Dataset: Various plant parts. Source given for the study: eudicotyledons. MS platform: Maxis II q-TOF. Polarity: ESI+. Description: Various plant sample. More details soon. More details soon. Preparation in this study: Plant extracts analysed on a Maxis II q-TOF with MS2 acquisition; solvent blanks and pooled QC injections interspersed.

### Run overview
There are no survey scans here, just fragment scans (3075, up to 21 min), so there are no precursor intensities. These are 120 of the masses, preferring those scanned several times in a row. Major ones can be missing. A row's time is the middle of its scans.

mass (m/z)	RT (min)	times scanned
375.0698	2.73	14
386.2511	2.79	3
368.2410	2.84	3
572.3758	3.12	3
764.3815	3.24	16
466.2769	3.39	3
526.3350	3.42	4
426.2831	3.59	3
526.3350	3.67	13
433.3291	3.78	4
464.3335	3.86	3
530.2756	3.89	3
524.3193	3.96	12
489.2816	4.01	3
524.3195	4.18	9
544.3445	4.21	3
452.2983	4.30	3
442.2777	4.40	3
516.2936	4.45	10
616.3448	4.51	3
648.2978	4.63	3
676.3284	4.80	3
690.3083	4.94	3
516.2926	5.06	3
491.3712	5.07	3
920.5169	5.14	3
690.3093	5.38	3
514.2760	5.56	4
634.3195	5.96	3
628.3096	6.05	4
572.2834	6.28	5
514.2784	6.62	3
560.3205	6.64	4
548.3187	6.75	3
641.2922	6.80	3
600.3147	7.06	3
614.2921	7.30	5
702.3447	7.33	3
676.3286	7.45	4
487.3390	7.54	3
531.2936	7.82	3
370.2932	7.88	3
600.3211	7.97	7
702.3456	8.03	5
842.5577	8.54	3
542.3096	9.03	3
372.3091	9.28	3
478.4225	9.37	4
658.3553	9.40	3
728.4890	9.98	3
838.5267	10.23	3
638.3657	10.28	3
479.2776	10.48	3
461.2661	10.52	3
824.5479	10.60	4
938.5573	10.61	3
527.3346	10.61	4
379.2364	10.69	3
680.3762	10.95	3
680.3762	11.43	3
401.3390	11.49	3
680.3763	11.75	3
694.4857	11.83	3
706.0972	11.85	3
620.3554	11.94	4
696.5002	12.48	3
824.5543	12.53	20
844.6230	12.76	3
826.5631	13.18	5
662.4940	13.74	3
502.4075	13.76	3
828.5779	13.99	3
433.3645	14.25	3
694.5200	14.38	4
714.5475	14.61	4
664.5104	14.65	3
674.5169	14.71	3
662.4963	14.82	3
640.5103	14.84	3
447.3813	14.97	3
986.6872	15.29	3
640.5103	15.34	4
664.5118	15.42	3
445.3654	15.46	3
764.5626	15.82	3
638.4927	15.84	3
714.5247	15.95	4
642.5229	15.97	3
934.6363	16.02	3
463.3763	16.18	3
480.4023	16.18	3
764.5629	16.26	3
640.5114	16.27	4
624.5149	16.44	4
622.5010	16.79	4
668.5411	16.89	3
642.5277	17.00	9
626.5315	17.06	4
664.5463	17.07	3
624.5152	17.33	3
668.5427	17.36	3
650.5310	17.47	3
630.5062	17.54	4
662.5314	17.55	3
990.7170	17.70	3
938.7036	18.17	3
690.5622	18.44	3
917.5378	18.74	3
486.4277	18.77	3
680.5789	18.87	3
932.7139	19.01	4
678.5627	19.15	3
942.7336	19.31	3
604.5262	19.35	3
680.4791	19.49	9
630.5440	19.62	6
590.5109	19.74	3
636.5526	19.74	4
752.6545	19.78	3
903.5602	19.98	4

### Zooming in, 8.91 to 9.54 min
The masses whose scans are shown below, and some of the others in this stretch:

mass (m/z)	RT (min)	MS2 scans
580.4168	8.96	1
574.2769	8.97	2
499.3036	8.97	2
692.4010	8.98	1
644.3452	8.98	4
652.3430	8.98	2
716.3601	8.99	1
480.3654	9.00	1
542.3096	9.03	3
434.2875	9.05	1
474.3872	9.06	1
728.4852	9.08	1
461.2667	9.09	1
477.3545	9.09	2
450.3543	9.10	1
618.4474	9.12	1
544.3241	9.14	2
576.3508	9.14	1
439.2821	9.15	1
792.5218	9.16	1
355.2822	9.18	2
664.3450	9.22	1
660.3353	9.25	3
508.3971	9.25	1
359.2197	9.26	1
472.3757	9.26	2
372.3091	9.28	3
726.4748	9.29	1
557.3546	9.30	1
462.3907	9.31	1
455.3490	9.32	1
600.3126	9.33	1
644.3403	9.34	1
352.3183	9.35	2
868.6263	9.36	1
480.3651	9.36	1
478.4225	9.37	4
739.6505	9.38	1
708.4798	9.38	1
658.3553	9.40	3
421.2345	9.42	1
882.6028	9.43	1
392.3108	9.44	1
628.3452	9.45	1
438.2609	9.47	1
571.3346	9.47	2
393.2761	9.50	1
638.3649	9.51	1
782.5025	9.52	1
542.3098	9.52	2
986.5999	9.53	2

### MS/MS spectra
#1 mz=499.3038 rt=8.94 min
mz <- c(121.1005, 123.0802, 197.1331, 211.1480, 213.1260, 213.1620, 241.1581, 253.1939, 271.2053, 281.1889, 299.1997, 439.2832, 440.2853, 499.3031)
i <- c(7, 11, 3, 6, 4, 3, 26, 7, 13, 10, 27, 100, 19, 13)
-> Losses from the precursor: C2H4O2 to 439.2832. No confident formula. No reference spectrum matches.

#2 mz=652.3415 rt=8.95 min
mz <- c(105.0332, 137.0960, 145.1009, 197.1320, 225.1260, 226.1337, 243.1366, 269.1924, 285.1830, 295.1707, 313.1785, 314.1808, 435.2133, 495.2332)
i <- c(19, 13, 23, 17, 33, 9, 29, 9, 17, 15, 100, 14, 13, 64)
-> By mass alone: 137.0960 C9H13O+. No confident formula. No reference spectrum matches.

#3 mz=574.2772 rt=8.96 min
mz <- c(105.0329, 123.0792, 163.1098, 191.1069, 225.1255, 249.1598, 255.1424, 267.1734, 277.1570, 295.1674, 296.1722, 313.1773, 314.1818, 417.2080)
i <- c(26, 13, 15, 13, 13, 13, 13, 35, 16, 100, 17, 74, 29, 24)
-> Ion C34H40NO7+, likely [M+NH4]+ of C34H36O7; structure open.
Annotated peaks:
  105.0329 C7H5O+
  123.0792 C8H11O+
  191.1069 C12H15O2+
  225.1255 C16H17O+
  255.1424 C10H23O7+
  267.1734 C19H23O+
  277.1570 C20H21O+
  295.1674 C20H23O2+
  313.1773 C20H25O3+
Chance of each structure for C34H36O7 [M+NH4]+:
  Ingenol 3,20-dibenzoate, CC1=CC23C(=O)C(C=C(COC(=O)c4ccccc4)C(O)C2(O)C1OC(=O)c1ccccc1)C1C(CC3C)C1(C)C (0.11)
  other (0.89)

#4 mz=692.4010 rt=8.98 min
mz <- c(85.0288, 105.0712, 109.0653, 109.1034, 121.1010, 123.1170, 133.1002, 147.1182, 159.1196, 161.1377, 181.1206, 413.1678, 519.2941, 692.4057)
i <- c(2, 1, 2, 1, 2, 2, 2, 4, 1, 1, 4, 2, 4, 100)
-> By mass alone: 123.1170 C9H15+, 109.0653 C7H9O+, 85.0288 C4H5O2+. No confident formula. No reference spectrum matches.

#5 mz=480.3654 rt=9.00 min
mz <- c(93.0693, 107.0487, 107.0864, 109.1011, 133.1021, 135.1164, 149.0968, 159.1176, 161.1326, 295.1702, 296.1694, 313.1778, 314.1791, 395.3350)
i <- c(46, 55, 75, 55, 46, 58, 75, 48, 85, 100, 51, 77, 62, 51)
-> Ion formula probably C28H50NO5+. This scan alone may not settle the call.

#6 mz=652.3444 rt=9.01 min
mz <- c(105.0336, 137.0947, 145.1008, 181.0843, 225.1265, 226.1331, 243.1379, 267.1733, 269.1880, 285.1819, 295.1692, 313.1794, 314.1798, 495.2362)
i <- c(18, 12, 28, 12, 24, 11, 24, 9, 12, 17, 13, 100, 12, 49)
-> No confident formula. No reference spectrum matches.

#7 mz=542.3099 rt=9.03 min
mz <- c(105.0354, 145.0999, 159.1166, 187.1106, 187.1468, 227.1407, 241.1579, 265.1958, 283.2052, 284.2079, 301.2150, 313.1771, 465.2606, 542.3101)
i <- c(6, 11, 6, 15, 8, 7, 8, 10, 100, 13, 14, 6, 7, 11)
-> Ion C31H44NO7+, likely [M+NH4]+ of C31H40O7; structure open.
Annotated peaks:
  187.1106 C13H15O+
  187.1468 C14H19+
  241.1579 C17H21O+
  265.1958 C20H25+
  283.2052 C20H27O+
  301.2150 C20H29O2+
  313.1771 C20H25O3+
  465.2606 C29H37O5+ (C2H7NO2 lost)
  542.3101 C31H44NO7+ (precursor)

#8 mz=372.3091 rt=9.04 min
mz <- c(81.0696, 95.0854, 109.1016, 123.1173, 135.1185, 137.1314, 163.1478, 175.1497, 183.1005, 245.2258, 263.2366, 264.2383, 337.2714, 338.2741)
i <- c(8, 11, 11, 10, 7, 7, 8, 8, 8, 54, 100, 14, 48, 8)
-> [M+NH4]+ of MG 18:2, C21H38O4.
Annotated peaks:
  81.0696 C6H9+
  95.0854 C7H11+
  109.1016 C8H13+
  123.1173 C9H15+
  137.1314 C10H17+
  163.1478 C12H19+
  183.1005 C10H15O3+
  245.2258 C18H29+
  263.2366 C18H31O+
  337.2714 C21H37O3+ (H2O + NH3 lost)

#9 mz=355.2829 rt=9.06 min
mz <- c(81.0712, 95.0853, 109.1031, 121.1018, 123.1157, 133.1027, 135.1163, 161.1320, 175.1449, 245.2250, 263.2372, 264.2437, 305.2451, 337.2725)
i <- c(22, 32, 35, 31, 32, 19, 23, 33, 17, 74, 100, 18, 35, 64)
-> Tentative: MG 18:2 (C21H38O4, [M+H]+). Double-bond position and branching are not determined.
Annotated peaks:
  95.0853 C7H11+
  123.1157 C9H15+
  245.2250 C18H29+
  263.2372 C18H31O+ (C3H8O3 lost)
  337.2725 C21H37O3+ (H2O lost)

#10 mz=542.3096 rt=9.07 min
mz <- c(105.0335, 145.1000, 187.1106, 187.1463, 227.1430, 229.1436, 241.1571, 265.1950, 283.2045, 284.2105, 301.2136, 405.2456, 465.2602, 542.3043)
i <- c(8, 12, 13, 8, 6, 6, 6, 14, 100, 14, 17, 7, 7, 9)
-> Ion C31H44NO7+, likely [M+NH4]+ of C31H40O7; structure open.
Annotated peaks:
  105.0335 C7H5O+
  187.1106 C13H15O+
  227.1430 C16H19O+
  229.1436 C12H21O4+
  241.1571 C17H21O+
  265.1950 C20H25+
  283.2045 C20H27O+
  301.2136 C20H29O2+
  465.2602 C29H37O5+ (C2H7NO2 lost)
  542.3043 C31H44NO7+ (precursor)

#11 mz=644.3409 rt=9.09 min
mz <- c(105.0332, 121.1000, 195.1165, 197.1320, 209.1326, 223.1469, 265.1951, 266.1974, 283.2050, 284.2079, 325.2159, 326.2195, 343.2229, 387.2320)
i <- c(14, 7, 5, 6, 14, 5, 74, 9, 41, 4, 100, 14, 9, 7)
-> Ion C35H50NO10+, likely [M+NH4]+ of C35H46O10; structure open.
Annotated peaks:
  105.0332 C7H5O+
  195.1165 C15H15+
  197.1320 C15H17+
  209.1326 C16H17+
  223.1469 C17H19+
  265.1951 C20H25+
  283.2050 C20H27O+
  325.2159 C22H29O2+
  387.2320 C27H31O2+

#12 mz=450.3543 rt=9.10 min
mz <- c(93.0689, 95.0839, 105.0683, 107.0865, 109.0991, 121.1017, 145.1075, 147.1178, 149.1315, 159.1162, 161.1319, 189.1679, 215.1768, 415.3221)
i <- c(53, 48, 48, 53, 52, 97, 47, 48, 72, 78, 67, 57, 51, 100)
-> The ion is C27H48NO4+.

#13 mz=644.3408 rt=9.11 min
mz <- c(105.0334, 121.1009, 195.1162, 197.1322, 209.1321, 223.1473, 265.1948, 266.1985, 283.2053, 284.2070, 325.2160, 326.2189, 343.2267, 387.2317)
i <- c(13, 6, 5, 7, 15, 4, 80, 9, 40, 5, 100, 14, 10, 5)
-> Ion C35H50NO10+, likely [M+NH4]+ of C35H46O10; structure open.
Annotated peaks:
  105.0334 C7H5O+
  195.1162 C15H15+
  197.1322 C15H17+
  209.1321 C16H17+
  223.1473 C17H19+
  265.1948 C20H25+
  283.2053 C20H27O+
  325.2160 C22H29O2+
  343.2267 C22H31O3+
  387.2317 C27H31O2+

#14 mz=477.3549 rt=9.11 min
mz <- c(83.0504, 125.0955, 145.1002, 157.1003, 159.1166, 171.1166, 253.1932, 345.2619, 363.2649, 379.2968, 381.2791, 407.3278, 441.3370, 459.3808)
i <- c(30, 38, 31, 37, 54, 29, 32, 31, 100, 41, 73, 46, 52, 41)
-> Ion C29H49O5+, likely [M+H]+ of C29H48O5; structure open.
Annotated peaks:
  125.0955 C8H13O+
  157.1003 C12H13+
  171.1166 C13H15+
  253.1932 C19H25+
  345.2619 C19H37O5+ (C10H12 lost)
  379.2968 C27H39O+
  381.2791 C26H37O2+
  441.3370 C29H45O3+ (2 H2O lost)

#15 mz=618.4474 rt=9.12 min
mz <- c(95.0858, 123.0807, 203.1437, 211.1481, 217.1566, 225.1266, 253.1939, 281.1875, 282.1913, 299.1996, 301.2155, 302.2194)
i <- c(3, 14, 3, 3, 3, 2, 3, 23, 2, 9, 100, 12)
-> Ion formula probably C40H60NO4+. Another ion of the same compound would help confirm this.
Annotated peaks:
  123.0807 C8H11O+
  281.1875 C20H25O+
  299.1996 C20H27O2+
  301.2155 C20H29O2+

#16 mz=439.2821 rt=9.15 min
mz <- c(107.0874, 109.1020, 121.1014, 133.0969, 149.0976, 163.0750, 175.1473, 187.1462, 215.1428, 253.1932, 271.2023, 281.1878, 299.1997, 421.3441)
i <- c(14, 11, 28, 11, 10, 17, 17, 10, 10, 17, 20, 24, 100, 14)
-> Ion formula probably C28H39O4+.
Annotated peaks:
  163.0750 C10H11O2+
  175.1473 C13H19+
  215.1428 C15H19O+
  253.1932 C19H25+ (C9H14O4 lost)
  281.1878 C20H25O+ (C8H14O3 lost)
  299.1997 C20H27O2+ (C8H12O2 lost)

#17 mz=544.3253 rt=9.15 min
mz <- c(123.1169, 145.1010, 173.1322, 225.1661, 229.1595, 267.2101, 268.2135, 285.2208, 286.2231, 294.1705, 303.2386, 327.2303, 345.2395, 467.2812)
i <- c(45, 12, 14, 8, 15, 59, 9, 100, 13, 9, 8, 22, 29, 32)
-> Ion C31H46NO7+, likely [M+NH4]+ of C31H42O7; structure open. Likely class: Prenol lipids.
Annotated peaks:
  123.1169 C9H15+
  173.1322 C13H17+
  267.2101 C20H27+
  285.2208 C20H29O+
  294.1705 C16H24NO4+
  327.2303 C22H31O2+
  345.2395 C22H33O3+ (C9H13NO4 lost)

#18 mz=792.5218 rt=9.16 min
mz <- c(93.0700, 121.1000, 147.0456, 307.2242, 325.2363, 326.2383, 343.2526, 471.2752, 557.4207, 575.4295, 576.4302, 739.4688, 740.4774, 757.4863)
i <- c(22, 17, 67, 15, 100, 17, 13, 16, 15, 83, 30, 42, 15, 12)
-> Losses from the precursor: H2O + NH3 to 757.4863. By mass alone: 93.0700 C7H9+. No confident formula. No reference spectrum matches.

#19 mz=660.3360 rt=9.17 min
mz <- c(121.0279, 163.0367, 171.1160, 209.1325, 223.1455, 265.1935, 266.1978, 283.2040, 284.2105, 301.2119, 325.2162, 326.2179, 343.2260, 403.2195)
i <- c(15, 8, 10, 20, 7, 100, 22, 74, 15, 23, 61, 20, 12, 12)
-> Ion C35H50NO11+, likely [M+NH4]+ of C35H46O11; structure open. Likely class: Prenol lipids.
Annotated peaks:
  121.0279 C7H5O2+
  171.1160 C13H15+
  209.1325 C16H17+
  265.1935 C20H25+
  283.2040 C20H27O+
  325.2162 C22H29O2+
  343.2260 C22H31O3+
  403.2195 C19H33NO8+•

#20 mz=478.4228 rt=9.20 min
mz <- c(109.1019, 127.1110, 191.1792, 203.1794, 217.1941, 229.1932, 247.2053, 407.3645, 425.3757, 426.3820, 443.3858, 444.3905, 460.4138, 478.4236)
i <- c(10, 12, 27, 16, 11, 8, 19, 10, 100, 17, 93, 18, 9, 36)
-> [M+NH4]+ of C30H52O3; a weak lead is Cabraleadiol, CC(C)(O)C1CCC(C)(C2CCC3(C)C2CCC2C4(C)CCC(O)C(C)(C)C4CCC23C)O1 or something close to it.
Annotated peaks:
  109.1019 C8H13+
  127.1110 C8H15O+
  191.1792 C14H23+
  203.1794 C15H23+
  217.1941 C16H25+
  229.1932 C17H25+
  247.2053 C17H27O+
  407.3645 C30H47+
  425.3757 C30H49O+ (2 H2O + NH3 lost)
  443.3858 C30H51O2+ (H2O + NH3 lost)
  460.4138 C30H54NO2+ (H2O lost)
  478.4236 C30H56NO3+ (precursor)
Chance of each structure for C30H52O3 [M+NH4]+:
  Cabraleadiol, CC(C)(O)C1CCC(C)(C2CCC3(C)C2CCC2C4(C)CCC(O)C(C)(C)C4CCC23C)O1 (0.18)
  C=C(CCC(O)C(C)(C)O)C1CCC2(C)C1CCC1C3(C)CCC(O)C(C)(C)C3CCC12C (0.04)
  Protopanaxadiol, CC(C)=CCCC(C)(O)C1CCC2(C)C1C(O)CC1C3(C)CCC(O)C(C)(C)C3CCC12C (0.03)
  other (0.75)

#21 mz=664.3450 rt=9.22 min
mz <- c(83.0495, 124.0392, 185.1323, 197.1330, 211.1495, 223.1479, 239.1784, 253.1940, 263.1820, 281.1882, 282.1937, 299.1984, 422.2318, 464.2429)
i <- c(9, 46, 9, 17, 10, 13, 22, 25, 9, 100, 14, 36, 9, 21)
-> By mass alone: 124.0392 C6H6NO2+, 83.0495 C5H7O+. No confident formula. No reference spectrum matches.

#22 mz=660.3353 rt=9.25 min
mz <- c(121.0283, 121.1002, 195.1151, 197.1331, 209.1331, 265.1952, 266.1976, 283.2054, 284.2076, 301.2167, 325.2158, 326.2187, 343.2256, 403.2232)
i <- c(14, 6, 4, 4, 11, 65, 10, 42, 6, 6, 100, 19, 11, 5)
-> Ion C35H50NO11+, likely [M+NH4]+ of C35H46O11; structure open.
Annotated peaks:
  121.0283 C7H5O2+
  195.1151 C15H15+
  209.1331 C16H17+
  265.1952 C20H25+
  283.2054 C20H27O+
  301.2167 C20H29O2+
  325.2158 C22H29O2+
  343.2256 C22H31O3+
  403.2232 C27H31O3+

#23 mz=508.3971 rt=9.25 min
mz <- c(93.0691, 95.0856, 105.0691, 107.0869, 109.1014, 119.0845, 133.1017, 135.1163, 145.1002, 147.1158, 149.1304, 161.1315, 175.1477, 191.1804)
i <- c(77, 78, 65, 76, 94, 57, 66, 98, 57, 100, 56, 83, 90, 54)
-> Ion C30H54NO5+, likely [M+NH4]+ of C30H50O5; structure open.
Annotated peaks:
  93.0691 C7H9+
  95.0856 C7H11+
  105.0691 C8H9+
  109.1014 C8H13+
  119.0845 C9H11+
  175.1477 C13H19+

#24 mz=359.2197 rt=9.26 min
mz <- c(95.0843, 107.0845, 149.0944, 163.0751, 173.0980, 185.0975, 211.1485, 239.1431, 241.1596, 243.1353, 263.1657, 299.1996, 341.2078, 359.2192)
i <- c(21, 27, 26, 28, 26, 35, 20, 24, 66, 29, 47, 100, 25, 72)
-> The ion is C22H31O4+.

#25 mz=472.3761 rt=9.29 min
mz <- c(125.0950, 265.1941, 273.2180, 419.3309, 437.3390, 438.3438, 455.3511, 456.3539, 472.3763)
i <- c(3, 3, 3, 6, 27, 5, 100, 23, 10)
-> The ion is C30H50NO3+.
Annotated peaks:
  419.3309 C30H43O+ (2 H2O + NH3 lost)
  437.3390 C30H45O2+ (H2O + NH3 lost)
  455.3511 C30H47O3+ (NH3 lost)
  472.3763 C30H50NO3+ (precursor)

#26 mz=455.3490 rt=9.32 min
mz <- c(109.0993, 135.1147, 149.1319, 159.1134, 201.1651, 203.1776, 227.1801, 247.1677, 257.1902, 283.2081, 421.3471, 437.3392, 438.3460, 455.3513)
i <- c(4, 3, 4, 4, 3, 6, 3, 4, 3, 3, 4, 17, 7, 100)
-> The ion is C30H47O3+.
Annotated peaks:
  149.1319 C11H17+
  203.1776 C15H23+
  227.1801 C17H23+
  247.1677 C16H23O2+
  257.1902 C18H25O+ (C12H22O2 lost)
  437.3392 C30H45O2+ (H2O lost)
  438.3460 C30H46O2+•
  455.3513 C30H47O3+ (precursor)

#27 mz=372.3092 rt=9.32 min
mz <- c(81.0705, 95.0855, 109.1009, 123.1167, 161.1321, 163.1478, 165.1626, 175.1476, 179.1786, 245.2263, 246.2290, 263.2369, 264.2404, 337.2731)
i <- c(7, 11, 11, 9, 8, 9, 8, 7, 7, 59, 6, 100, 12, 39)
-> [M+NH4]+ of MG 18:2, C21H38O4.
Annotated peaks:
  81.0705 C6H9+
  95.0855 C7H11+
  109.1009 C8H13+
  123.1167 C9H15+
  163.1478 C12H19+
  165.1626 C12H21+
  175.1476 C13H19+
  179.1786 C13H23+ (C8H19NO4 lost)
  245.2263 C18H29+
  263.2369 C18H31O+
  337.2731 C21H37O3+ (H2O + NH3 lost)

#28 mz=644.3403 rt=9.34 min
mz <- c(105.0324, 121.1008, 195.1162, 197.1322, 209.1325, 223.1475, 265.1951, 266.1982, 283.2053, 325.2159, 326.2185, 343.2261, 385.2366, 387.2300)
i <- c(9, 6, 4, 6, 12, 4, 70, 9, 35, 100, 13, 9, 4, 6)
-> Ion C35H50NO10+, likely [M+NH4]+ of C35H46O10; structure open.
Annotated peaks:
  105.0324 C7H5O+
  195.1162 C15H15+
  197.1322 C15H17+
  209.1325 C16H17+
  223.1475 C17H19+
  265.1951 C20H25+
  283.2053 C20H27O+
  325.2159 C22H29O2+
  343.2261 C22H31O3+
  387.2300 C27H31O2+

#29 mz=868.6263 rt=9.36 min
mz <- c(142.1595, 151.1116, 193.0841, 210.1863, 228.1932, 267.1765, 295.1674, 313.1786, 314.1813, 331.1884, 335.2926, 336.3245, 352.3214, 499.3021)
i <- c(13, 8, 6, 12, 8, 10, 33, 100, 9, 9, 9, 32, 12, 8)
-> By mass alone: 151.1116 C10H15O+, 142.1595 C9H20N+. No confident formula. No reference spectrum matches.

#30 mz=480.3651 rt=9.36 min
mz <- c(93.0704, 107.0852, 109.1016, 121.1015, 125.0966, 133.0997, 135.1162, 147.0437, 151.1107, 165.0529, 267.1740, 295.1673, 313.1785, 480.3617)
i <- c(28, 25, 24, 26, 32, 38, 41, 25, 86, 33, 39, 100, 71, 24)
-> Ion formula probably C28H50NO5+.

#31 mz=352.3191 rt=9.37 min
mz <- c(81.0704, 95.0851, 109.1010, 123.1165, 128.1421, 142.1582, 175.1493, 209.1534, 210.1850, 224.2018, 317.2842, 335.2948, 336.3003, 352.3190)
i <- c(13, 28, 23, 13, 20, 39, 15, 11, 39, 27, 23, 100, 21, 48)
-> The ion is C22H42NO2+.
Annotated peaks:
  81.0704 C6H9+
  95.0851 C7H11+
  109.1010 C8H13+
  123.1165 C9H15+
  128.1421 C8H18N+
  142.1582 C9H20N+
  209.1534 C13H21O2+ (C9H21N lost)
  210.1850 C13H24NO+ (C9H18O lost)
  317.2842 C22H37O+ (H2O + NH3 lost)
  335.2948 C22H39O2+ (NH3 lost)
  352.3190 C22H42NO2+ (precursor)

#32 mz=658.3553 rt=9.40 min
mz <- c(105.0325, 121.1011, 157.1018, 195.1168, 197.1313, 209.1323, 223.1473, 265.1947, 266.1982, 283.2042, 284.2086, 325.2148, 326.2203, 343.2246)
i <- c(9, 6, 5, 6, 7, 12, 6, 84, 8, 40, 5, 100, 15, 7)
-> Ion C36H52NO10+, likely [M+NH4]+ of C36H48O10; structure open.
Annotated peaks:
  105.0325 C7H5O+
  195.1168 C15H15+
  197.1313 C15H17+
  209.1323 C16H17+
  223.1473 C17H19+
  265.1947 C20H25+
  283.2042 C20H27O+
  325.2148 C22H29O2+
  343.2246 C22H31O3+

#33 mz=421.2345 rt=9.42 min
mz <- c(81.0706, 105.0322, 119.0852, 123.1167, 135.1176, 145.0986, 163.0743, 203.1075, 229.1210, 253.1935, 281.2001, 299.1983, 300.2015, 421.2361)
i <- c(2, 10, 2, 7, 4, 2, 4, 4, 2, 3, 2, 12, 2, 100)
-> Ion formula probably C27H33O4+.
Annotated peaks:
  81.0706 C6H9+
  105.0322 C7H5O+
  119.0852 C9H11+
  123.1167 C9H15+
  163.0743 C10H11O2+
  229.1210 C15H17O2+ (C12H16O2 lost)
  253.1935 C19H25+ (C8H8O4 lost)
  299.1983 C20H27O2+ (C7H6O2 lost)
  421.2361 C27H33O4+ (precursor)

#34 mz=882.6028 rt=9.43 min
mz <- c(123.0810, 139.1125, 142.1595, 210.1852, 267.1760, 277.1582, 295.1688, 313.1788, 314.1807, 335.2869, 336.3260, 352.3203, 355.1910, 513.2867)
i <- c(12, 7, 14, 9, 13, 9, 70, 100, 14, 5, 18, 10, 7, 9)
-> By mass alone: 142.1595 C9H20N+, 123.0810 C8H11O+. No confident formula. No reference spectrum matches.

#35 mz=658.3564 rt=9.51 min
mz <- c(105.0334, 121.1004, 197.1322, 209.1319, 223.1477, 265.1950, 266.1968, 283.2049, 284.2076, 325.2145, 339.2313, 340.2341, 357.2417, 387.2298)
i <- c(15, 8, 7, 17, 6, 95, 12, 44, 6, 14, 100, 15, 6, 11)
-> Ion C36H52NO10+, likely [M+NH4]+ of C36H48O10; structure open.
Annotated peaks:
  105.0334 C7H5O+
  197.1322 C15H17+
  209.1319 C16H17+
  223.1477 C17H19+
  265.1950 C20H25+
  283.2049 C20H27O+
  325.2145 C22H29O2+
  339.2313 C23H31O2+
  357.2417 C23H33O3+
  387.2298 C27H31O2+

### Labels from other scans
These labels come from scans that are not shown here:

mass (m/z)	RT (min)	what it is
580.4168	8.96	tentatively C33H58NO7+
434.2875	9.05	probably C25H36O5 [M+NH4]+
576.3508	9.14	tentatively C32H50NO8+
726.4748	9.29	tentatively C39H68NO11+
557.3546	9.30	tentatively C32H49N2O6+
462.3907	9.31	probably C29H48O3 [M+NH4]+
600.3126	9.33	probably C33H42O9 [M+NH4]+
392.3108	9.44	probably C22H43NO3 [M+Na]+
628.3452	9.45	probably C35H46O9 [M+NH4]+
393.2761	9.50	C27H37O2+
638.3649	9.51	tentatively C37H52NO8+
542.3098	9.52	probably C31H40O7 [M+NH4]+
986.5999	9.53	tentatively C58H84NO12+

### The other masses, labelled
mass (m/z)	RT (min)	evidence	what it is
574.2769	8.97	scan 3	probably C34H36O7 [M+NH4]+
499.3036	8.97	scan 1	unknown
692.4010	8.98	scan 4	unknown
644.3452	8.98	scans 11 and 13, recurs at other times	probably C35H46O10 [M+NH4]+ (perhaps background, or a peak's tail)
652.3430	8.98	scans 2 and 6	unknown
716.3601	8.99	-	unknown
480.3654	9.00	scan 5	tentatively C28H50NO5+
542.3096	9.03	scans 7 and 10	probably C31H40O7 [M+NH4]+
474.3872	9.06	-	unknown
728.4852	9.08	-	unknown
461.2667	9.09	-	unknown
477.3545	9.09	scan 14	probably C29H48O5 [M+H]+
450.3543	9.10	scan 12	probably C27H48NO4+
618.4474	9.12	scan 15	tentatively C40H60NO4+
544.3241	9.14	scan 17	probably C31H42O7 [M+NH4]+
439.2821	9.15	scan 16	tentatively C28H39O4+
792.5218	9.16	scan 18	unknown
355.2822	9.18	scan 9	tentatively MG 18:2 or an isomer, C21H38O4 [M+H]+
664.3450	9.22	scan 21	unknown
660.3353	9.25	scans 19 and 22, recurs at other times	probably C35H46O11 [M+NH4]+ (perhaps background, or a peak's tail)
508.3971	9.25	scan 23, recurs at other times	probably C30H50O5 [M+NH4]+ (perhaps background, or a peak's tail)
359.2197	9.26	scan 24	probably C22H31O4+
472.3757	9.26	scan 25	C30H50NO3+
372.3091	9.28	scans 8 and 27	MG 18:2, C21H38O4 [M+NH4]+
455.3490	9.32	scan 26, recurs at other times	C30H47O3+ (perhaps background, or a peak's tail)
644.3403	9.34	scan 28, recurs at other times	probably C35H46O10 [M+NH4]+ (perhaps background, or a peak's tail)
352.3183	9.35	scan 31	C22H42NO2+
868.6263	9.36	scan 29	unknown
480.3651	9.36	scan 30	tentatively C28H50NO5+
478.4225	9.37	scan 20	tentatively Cabraleadiol or an isomer, C30H52O3 [M+NH4]+
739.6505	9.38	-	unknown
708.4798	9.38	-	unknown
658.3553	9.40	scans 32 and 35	probably C36H48O10 [M+NH4]+
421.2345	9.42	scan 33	tentatively C27H33O4+
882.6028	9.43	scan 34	unknown
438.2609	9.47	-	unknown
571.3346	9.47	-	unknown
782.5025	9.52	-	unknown